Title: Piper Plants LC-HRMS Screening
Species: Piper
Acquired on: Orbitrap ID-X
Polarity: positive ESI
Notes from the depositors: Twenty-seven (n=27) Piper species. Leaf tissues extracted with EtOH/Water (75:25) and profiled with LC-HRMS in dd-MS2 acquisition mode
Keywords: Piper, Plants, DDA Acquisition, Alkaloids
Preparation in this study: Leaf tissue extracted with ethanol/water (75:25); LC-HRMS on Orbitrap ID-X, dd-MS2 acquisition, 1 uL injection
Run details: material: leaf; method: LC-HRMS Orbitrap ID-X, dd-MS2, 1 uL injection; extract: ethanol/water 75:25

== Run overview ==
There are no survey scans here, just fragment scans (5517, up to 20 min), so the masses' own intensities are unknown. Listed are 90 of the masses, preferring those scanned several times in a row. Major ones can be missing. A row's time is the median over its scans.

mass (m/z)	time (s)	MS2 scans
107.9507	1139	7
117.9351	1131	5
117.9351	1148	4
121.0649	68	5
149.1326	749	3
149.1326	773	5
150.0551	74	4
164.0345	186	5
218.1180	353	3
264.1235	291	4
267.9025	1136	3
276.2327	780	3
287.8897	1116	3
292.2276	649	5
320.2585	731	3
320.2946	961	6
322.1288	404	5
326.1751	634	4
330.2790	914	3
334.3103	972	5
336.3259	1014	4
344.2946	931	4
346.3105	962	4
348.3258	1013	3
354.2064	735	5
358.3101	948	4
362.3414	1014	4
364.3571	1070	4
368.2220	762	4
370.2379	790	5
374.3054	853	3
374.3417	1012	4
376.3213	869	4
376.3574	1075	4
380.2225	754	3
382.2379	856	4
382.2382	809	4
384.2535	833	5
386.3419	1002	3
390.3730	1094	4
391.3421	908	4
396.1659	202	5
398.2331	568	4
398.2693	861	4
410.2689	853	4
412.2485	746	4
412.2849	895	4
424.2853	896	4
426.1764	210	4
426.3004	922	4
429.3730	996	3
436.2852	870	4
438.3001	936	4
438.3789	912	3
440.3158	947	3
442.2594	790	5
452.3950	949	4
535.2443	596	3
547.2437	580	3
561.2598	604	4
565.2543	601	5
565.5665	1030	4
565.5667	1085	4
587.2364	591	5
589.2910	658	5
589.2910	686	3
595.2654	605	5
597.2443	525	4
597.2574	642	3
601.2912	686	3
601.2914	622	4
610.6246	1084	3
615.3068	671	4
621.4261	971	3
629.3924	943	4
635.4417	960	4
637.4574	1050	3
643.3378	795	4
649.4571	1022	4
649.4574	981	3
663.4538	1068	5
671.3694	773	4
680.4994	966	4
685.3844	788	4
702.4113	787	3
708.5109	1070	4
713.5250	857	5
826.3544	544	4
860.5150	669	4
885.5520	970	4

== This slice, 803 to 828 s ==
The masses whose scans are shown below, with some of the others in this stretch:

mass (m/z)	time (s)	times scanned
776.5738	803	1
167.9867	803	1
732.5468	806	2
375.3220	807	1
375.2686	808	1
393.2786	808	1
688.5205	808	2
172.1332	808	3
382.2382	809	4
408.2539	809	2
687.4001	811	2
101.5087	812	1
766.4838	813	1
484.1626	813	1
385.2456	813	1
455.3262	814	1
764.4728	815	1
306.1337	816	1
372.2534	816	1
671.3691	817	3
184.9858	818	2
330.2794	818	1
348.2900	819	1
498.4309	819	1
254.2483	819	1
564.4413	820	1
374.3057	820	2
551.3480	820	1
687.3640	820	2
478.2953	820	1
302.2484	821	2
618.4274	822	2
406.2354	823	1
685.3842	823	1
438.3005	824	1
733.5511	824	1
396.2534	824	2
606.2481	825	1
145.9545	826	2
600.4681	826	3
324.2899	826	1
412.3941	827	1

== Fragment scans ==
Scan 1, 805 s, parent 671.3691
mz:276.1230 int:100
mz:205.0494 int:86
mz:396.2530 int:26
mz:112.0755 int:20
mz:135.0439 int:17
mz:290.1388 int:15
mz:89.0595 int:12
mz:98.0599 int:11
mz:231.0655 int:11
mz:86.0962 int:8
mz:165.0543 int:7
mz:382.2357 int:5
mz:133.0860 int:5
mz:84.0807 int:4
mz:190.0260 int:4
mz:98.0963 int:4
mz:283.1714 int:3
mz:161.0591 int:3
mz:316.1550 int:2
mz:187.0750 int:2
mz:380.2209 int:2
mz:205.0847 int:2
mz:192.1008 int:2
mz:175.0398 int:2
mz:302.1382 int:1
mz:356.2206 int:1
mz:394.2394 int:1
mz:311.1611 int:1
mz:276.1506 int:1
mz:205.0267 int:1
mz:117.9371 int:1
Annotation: Best ion formula, uncertain: C38H52N2NaO7+. This ion alone may not settle the call.
Peaks:
  m/z 396.2530 C25H34NO3+
  m/z 382.2357 C22H33NNaO3+
  m/z 290.1388 C16H20NO4+
  m/z 276.1230 C15H18NO4+
  m/z 231.0655 C13H11O4+
  m/z 205.0494 C11H9O4+
  m/z 165.0543 C9H9O3+
  m/z 135.0439 C8H7O2+
  m/z 112.0755 C6H10NO+
  m/z 98.0963 C6H12N+
  m/z 98.0599 C5H8NO+
  m/z 86.0962 C5H12N+
  m/z 84.0807 C5H10N+

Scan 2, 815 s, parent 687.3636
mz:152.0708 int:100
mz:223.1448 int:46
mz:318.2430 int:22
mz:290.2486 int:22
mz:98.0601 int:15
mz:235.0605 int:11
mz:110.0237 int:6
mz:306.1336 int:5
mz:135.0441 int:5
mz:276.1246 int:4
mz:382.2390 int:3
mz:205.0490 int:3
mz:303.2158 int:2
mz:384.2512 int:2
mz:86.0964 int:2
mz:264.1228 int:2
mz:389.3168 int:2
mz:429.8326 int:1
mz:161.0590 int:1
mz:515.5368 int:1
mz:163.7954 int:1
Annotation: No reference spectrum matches. No confident formula. Low-mass fragments fit 152.0708 C8H10NO2+, 110.0237 C5H4NO2+, 98.0601 C5H8NO+.

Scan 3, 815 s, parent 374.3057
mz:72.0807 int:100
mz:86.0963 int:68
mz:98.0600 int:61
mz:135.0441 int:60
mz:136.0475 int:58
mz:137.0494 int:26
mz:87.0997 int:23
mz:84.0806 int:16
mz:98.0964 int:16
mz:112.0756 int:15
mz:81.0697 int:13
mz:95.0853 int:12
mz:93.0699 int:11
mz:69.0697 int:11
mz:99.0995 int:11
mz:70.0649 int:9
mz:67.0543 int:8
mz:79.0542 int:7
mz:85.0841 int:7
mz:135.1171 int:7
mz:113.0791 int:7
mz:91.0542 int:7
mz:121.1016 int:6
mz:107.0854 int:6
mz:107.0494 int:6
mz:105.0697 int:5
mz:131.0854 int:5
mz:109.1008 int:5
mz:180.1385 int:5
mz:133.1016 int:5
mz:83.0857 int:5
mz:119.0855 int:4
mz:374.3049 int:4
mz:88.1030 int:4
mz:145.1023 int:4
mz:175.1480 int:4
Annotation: Best ion formula, uncertain: C24H40NO2+.
Peaks:
  m/z 374.3049 C24H40NO2+ precursor
  m/z 180.1385 C11H18NO+
  m/z 135.1171 C10H15+
  m/z 135.0441 C8H7O2+
  m/z 133.1016 C10H13+
  m/z 131.0854 C10H11+
  m/z 121.1016 C9H13+
  m/z 119.0855 C9H11+
  m/z 112.0756 C6H10NO+
  m/z 109.1008 C8H13+
  m/z 107.0854 C8H11+
  m/z 107.0494 C7H7O+
  m/z 105.0697 C8H9+
  m/z 98.0964 C6H12N+
  m/z 98.0600 C5H8NO+
  m/z 95.0853 C7H11+
  m/z 93.0699 C7H9+
  m/z 91.0542 C7H7+
  m/z 86.0963 C5H12N+
  m/z 84.0806 C5H10N+
  m/z 83.0857 C6H11+
  m/z 81.0697 C6H9+
  m/z 79.0542 C6H7+
  m/z 72.0807 C4H10N+
  m/z 70.0649 C4H8N+
  m/z 69.0697 C5H9+
  m/z 67.0543 C5H7+

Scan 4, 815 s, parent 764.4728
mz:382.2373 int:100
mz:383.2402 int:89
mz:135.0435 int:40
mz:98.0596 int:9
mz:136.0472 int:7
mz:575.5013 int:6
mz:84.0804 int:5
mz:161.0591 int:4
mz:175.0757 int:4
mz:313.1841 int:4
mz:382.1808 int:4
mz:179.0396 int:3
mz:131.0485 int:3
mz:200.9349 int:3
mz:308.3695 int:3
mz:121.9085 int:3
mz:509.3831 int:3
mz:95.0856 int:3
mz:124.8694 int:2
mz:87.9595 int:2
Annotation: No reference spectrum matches. No confident formula. Low-mass fragments fit 98.0596 C5H8NO+, 84.0804 C5H10N+.

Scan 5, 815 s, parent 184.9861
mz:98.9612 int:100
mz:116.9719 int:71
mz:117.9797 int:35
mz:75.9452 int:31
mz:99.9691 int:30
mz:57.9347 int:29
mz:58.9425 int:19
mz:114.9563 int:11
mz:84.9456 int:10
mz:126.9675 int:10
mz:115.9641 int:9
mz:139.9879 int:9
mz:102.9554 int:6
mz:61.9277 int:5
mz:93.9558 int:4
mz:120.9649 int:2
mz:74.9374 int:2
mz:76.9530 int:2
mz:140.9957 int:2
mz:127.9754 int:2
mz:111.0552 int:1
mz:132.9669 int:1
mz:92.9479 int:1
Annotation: Likely inorganic or metal-containing ion.

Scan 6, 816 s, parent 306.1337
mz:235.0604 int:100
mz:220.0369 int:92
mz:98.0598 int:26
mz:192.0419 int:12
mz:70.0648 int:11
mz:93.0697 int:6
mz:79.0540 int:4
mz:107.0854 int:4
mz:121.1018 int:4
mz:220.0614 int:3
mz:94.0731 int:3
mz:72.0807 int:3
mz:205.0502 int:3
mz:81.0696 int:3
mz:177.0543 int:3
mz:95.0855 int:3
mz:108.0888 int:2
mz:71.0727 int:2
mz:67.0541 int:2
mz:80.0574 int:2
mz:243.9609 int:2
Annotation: [M+H]+ of C16H19NO5; a weak lead is COc1c(C=CC(=O)N2CCCC2)cc2c(c1OC)OCO2 or something close to it.
Structure candidates for C16H19NO5 [M+H]+, most likely first:
  COc1c(C=CC(=O)N2CCCC2)cc2c(c1OC)OCO2: 0.29
  COc1cc(C=CC(=O)N2CCCC2)c(OC)c2c1OCO2: 0.29
  not listed: 0.42
Peaks:
  m/z 235.0604 C12H11O5+ loss of C4H9N
  m/z 220.0369 C11H8O5+•
  m/z 192.0419 C10H8O4+•
  m/z 107.0854 C8H11+
  m/z 98.0598 C5H8NO+
  m/z 93.0697 C7H9+
  m/z 79.0540 C6H7+
  m/z 70.0648 C4H8N+

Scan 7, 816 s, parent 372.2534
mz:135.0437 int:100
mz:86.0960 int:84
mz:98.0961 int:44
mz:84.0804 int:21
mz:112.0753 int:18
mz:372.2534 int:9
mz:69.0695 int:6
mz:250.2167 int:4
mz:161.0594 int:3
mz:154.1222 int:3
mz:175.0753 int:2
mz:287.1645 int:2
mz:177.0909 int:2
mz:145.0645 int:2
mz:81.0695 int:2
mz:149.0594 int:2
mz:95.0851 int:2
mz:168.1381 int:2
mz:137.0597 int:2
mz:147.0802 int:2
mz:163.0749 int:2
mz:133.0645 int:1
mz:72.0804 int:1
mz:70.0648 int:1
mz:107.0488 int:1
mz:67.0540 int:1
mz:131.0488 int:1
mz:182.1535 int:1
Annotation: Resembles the [M+H]+ spectrum of piperettine (O=C(CCCCC=Cc1ccc2c(c1)OCO2)N1CCCCC1, m/z 316.1907); the precursor differs by +C4H8. So [M+H]+ of C23H33NO3. The scaffold is a hypothesis.
Peaks:
  m/z 372.2534 C23H34NO3+ precursor
  m/z 287.1645 C18H23O3+ loss of C5H11N
  m/z 250.2167 C16H28NO+
  m/z 168.1381 C10H18NO+
  m/z 145.0645 C10H9O+
  m/z 137.0597 C8H9O2+
  m/z 135.0437 C8H7O2+
  m/z 112.0753 C6H10NO+
  m/z 98.0961 C6H12N+
  m/z 86.0960 C5H12N+
  m/z 84.0804 C5H10N+
  m/z 81.0695 C6H9+

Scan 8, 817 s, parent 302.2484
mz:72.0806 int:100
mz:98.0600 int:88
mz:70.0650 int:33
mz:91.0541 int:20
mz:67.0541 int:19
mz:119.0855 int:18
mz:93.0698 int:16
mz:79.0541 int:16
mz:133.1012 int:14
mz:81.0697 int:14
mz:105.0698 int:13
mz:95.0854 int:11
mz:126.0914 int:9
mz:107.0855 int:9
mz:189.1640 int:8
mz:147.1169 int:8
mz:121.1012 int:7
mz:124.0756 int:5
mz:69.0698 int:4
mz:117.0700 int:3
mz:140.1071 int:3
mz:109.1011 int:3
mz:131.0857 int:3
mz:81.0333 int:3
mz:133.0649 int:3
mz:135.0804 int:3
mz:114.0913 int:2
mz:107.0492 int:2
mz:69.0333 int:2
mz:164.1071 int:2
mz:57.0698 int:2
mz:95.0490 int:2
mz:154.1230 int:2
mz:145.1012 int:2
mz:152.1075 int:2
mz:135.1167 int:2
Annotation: Composition C20H32NO+; not identified further.
Peaks:
  m/z 189.1640 C14H21+
  m/z 147.1169 C11H15+
  m/z 133.1012 C10H13+
  m/z 126.0914 C7H12NO+
  m/z 124.0756 C7H10NO+
  m/z 121.1012 C9H13+
  m/z 119.0855 C9H11+
  m/z 107.0855 C8H11+
  m/z 105.0698 C8H9+
  m/z 98.0600 C5H8NO+
  m/z 95.0854 C7H11+
  m/z 93.0698 C7H9+
  m/z 91.0541 C7H7+
  m/z 81.0697 C6H9+
  m/z 79.0541 C6H7+
  m/z 72.0806 C4H10N+
  m/z 70.0650 C4H8N+
  m/z 67.0541 C5H7+

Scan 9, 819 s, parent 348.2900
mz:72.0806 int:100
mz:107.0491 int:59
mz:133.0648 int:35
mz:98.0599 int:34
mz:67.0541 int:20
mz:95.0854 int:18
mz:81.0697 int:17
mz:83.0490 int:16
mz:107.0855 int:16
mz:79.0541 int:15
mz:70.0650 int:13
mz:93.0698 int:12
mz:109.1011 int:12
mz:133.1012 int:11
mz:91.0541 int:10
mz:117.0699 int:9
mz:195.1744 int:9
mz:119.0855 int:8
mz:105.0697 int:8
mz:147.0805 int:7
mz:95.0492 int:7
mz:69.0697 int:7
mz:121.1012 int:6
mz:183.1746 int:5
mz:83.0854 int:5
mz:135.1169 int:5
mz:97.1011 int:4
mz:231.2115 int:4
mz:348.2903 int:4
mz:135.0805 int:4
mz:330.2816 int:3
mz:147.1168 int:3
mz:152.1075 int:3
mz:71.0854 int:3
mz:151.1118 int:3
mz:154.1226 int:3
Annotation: Composition C22H38NO2+; not identified further.
Peaks:
  m/z 348.2903 C22H38NO2+ precursor
  m/z 195.1744 C13H23O+
  m/z 183.1746 C12H23O+
  m/z 147.0805 C10H11O+
  m/z 135.1169 C10H15+
  m/z 133.1012 C10H13+
  m/z 133.0648 C9H9O+
  m/z 121.1012 C9H13+
  m/z 119.0855 C9H11+
  m/z 117.0699 C9H9+
  m/z 109.1011 C8H13+
  m/z 107.0855 C8H11+
  m/z 107.0491 C7H7O+
  m/z 105.0697 C8H9+
  m/z 98.0599 C5H8NO+
  m/z 95.0854 C7H11+
  m/z 95.0492 C6H7O+
  m/z 93.0698 C7H9+
  m/z 91.0541 C7H7+
  m/z 83.0854 C6H11+
  m/z 83.0490 C5H7O+
  m/z 81.0697 C6H9+
  m/z 79.0541 C6H7+
  m/z 72.0806 C4H10N+
  m/z 70.0650 C4H8N+
  m/z 69.0697 C5H9+
  m/z 67.0541 C5H7+

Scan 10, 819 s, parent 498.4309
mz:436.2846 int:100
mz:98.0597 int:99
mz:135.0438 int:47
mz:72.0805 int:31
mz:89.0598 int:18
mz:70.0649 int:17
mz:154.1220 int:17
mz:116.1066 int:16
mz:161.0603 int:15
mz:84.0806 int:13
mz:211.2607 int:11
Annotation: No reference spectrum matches. No confident formula. Low-mass fragments fit 116.1066 C6H14NO+, 98.0597 C5H8NO+, 89.0598 C4H9O2+, 84.0806 C5H10N+, 72.0805 C4H10N+, 70.0649 C4H8N+.

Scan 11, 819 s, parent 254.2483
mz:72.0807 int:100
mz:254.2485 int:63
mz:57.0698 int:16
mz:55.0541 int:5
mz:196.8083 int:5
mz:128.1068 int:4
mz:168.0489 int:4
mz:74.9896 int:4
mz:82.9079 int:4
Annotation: Ion C16H32NO+, likely [M+H]+ of C16H31NO; structure open.
Structure candidates for C16H31NO [M+H]+, most likely first:
  1-pyrrolidin-1-yldodecan-1-one, CCCCCCCCCCCC(=O)N1CCCC1: 0.49
  not listed: 0.51
Peaks:
  m/z 254.2485 C16H32NO+ precursor
  m/z 128.1068 C7H14NO+
  m/z 72.0807 C4H10N+
  m/z 57.0698 C4H9+
  m/z 55.0541 C4H7+

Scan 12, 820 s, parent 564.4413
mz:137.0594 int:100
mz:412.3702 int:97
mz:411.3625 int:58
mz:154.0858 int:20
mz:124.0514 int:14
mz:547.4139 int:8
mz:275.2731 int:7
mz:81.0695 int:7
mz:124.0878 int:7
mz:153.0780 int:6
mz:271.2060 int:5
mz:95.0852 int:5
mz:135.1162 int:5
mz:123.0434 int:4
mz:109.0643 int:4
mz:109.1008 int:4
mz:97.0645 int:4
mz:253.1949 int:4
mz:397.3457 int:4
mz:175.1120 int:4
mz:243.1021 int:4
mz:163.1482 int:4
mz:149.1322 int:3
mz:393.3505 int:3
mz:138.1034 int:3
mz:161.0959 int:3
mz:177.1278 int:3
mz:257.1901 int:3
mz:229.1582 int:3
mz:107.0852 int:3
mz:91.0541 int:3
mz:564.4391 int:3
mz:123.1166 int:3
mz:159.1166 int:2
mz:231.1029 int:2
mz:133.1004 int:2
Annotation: Best ion formula, uncertain: C37H58NO3+.
Peaks:
  m/z 564.4391 C37H58NO3+ precursor
  m/z 547.4139 C37H55O3+ loss of NH3
  m/z 412.3702 C29H48O+•
  m/z 411.3625 C29H47O+
  m/z 275.2731 C20H35+
  m/z 271.2060 C19H27O+
  m/z 154.0858 C8H12NO2+
  m/z 137.0594 C8H9O2+
  m/z 135.1162 C10H15+
  m/z 124.0514 C7H8O2+•
  m/z 123.0434 C7H7O2+
  m/z 109.0643 C7H9O+
  m/z 95.0852 C7H11+
  m/z 81.0695 C6H9+

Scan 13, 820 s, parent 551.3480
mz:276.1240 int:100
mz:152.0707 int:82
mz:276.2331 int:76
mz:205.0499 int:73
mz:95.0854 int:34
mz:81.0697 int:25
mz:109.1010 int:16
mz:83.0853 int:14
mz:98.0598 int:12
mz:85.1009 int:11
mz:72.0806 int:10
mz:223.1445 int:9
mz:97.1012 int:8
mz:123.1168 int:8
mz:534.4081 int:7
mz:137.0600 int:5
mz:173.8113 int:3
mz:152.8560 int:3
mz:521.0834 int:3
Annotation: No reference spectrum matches. No confident formula. Low-mass fragments fit 152.0707 C8H10NO2+, 137.0600 C8H9O2+, 123.1168 C9H15+, 109.1010 C8H13+, 98.0598 C5H8NO+, 97.1012 C7H13+, 95.0854 C7H11+, 85.1009 C6H13+, 83.0853 C6H11+, 81.0697 C6H9+, 72.0806 C4H10N+.

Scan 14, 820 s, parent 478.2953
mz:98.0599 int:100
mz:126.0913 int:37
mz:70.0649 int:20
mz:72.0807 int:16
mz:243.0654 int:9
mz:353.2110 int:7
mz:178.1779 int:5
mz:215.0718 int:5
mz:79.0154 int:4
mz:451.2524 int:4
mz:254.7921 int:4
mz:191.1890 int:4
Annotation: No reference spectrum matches. Ranked ion formulas (unconfirmed): C30H40NO4+, score 0.82. If right, neutral C30H39NO4, [M+H]+. Under C30H40NO4+: peaks explained: 353.2110 C23H29O3+, 243.0654 C14H11O4+, 126.0913 C7H12NO+, 98.0599 C5H8NO+, 72.0807 C4H10N+, 70.0649 C4H8N+.

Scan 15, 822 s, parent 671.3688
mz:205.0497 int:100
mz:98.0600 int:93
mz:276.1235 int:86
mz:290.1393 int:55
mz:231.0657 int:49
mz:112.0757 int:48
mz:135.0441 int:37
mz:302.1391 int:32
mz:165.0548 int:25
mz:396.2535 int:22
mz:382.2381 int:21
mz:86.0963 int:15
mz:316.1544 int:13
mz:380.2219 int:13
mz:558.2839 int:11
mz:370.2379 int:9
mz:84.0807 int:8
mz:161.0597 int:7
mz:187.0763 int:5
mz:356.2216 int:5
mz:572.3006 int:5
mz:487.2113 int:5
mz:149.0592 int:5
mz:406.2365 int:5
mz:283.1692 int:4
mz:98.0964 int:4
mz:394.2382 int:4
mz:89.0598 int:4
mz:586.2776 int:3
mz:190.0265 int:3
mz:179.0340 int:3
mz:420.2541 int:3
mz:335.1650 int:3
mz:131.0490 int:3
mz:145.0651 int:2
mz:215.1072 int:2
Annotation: Best ion formula, uncertain: C38H52N2NaO7+. This ion alone may not settle the call.
Peaks:
  m/z 572.3006 C35H42NO6+
  m/z 487.2113 C30H31O6+
  m/z 396.2535 C25H34NO3+
  m/z 382.2381 C24H32NO3+
  m/z 380.2219 C24H30NO3+
  m/z 370.2379 C23H32NO3+
  m/z 356.2216 C22H30NO3+
  m/z 316.1544 C18H22NO4+
  m/z 302.1391 C17H20NO4+
  m/z 290.1393 C16H20NO4+
  m/z 283.1692 C19H23O2+
  m/z 276.1235 C15H18NO4+
  m/z 231.0657 C13H11O4+
  m/z 205.0497 C11H9O4+
  m/z 165.0548 C9H9O3+
  m/z 161.0597 C10H9O2+
  m/z 149.0592 C9H9O2+
  m/z 135.0441 C8H7O2+
  m/z 112.0757 C6H10NO+
  m/z 98.0964 C6H12N+
  m/z 98.0600 C5H8NO+
  m/z 86.0963 C5H12N+
  m/z 84.0807 C5H10N+

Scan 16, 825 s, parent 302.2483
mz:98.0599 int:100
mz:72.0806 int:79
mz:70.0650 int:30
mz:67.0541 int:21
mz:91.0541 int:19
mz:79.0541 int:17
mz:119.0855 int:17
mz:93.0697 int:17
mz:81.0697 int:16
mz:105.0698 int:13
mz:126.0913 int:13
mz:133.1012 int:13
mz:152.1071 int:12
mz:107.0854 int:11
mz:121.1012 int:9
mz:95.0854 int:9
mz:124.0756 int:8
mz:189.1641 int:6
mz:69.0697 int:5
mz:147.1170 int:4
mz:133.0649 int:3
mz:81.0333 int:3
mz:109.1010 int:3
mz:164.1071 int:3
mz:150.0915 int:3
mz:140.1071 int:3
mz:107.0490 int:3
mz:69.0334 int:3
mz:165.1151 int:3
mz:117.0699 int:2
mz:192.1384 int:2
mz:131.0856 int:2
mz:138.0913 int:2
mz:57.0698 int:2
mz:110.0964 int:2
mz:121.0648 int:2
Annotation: Composition C20H32NO+; not identified further.
Peaks:
  m/z 189.1641 C14H21+
  m/z 152.1071 C9H14NO+
  m/z 147.1170 C11H15+
  m/z 133.1012 C10H13+
  m/z 126.0913 C7H12NO+
  m/z 124.0756 C7H10NO+
  m/z 121.1012 C9H13+
  m/z 119.0855 C9H11+
  m/z 107.0854 C8H11+
  m/z 105.0698 C8H9+
  m/z 98.0599 C5H8NO+
  m/z 95.0854 C7H11+
  m/z 93.0697 C7H9+
  m/z 91.0541 C7H7+
  m/z 81.0697 C6H9+
  m/z 79.0541 C6H7+
  m/z 72.0806 C4H10N+
  m/z 70.0650 C4H8N+
  m/z 69.0697 C5H9+
  m/z 67.0541 C5H7+

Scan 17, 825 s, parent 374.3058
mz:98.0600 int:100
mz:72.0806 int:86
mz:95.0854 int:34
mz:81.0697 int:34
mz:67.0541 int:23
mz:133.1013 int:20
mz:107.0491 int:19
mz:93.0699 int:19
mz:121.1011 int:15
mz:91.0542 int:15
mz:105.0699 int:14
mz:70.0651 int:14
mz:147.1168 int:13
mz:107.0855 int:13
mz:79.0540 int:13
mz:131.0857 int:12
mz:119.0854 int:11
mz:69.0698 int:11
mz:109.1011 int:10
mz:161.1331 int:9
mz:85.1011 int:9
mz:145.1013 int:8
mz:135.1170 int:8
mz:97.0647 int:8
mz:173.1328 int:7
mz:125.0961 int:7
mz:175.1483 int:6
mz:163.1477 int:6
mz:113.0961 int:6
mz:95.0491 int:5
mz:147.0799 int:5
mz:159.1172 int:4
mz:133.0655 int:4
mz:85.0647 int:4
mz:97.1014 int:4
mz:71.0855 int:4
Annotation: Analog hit: FA 20:3;O2 amide of piperidine | [M+H-H2O]+ | delta -14.0157 | -CH2. Ion formula C24H40NO2+. Treat the relationship as a lead only.
Peaks:
  m/z 175.1483 C13H19+
  m/z 173.1328 C13H17+
  m/z 163.1477 C12H19+
  m/z 161.1331 C12H17+
  m/z 159.1172 C12H15+
  m/z 147.1168 C11H15+
  m/z 145.1013 C11H13+
  m/z 135.1170 C10H15+
  m/z 133.1013 C10H13+
  m/z 133.0655 C9H9O+
  m/z 131.0857 C10H11+
  m/z 125.0961 C8H13O+
  m/z 121.1011 C9H13+
  m/z 119.0854 C9H11+
  m/z 113.0961 C7H13O+
  m/z 109.1011 C8H13+
  m/z 107.0855 C8H11+
  m/z 107.0491 C7H7O+
  m/z 105.0699 C8H9+
  m/z 98.0600 C5H8NO+
  m/z 97.0647 C6H9O+
  m/z 95.0854 C7H11+
  m/z 95.0491 C6H7O+
  m/z 93.0699 C7H9+
  m/z 91.0542 C7H7+
  m/z 85.0647 C5H9O+
  m/z 81.0697 C6H9+
  m/z 79.0540 C6H7+
  m/z 72.0806 C4H10N+
  m/z 70.0651 C4H8N+
  m/z 69.0698 C5H9+
  m/z 67.0541 C5H7+

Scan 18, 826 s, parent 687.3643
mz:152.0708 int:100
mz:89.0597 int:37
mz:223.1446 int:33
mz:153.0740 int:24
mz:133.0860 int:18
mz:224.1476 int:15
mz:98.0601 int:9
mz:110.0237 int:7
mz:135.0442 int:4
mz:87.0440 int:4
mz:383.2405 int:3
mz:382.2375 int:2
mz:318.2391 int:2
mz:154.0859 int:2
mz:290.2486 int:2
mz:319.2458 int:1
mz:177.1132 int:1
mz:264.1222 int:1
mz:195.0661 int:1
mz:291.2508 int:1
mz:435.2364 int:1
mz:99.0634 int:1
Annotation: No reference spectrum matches. No confident formula. Low-mass fragments fit 152.0708 C8H10NO2+, 133.0860 C6H13O3+, 110.0237 C5H4NO2+, 98.0601 C5H8NO+, 89.0597 C4H9O2+.

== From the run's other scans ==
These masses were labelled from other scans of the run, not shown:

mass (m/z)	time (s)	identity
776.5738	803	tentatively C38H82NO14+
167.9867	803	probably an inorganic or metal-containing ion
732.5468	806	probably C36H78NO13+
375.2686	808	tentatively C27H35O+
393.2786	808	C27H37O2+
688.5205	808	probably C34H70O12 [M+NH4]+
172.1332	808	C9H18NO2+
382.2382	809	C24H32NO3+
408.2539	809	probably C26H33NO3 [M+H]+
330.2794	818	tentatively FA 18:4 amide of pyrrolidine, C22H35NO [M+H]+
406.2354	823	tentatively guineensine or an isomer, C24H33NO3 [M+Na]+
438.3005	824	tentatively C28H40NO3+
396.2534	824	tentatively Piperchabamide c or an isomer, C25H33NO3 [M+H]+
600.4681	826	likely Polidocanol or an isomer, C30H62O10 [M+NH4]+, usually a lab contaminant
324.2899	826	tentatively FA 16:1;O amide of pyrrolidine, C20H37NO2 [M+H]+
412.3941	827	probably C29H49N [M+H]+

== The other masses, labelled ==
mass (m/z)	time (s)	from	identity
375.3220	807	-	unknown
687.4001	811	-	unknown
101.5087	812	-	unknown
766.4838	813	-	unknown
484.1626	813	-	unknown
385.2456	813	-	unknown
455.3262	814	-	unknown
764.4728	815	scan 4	unknown
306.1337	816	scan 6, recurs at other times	tentatively COc1c(C=CC(=O)N2CCCC2)cc2c(c1OC)OCO2 or an isomer, C16H19NO5 [M+H]+ (perhaps background, or a peak's tail)
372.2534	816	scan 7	probably C23H33NO3 [M+H]+
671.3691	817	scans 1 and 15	tentatively C38H52N2NaO7+
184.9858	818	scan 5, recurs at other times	probably an inorganic or metal-containing ion (perhaps background, or a peak's tail)
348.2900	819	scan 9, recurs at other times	C22H38NO2+ (perhaps background, or a peak's tail)
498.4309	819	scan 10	unknown
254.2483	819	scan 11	probably C16H31NO [M+H]+
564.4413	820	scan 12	tentatively C37H58NO3+
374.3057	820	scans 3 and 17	tentatively C24H40NO2+
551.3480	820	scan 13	unknown
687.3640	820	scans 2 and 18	unknown
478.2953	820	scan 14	unknown
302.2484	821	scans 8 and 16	C20H32NO+
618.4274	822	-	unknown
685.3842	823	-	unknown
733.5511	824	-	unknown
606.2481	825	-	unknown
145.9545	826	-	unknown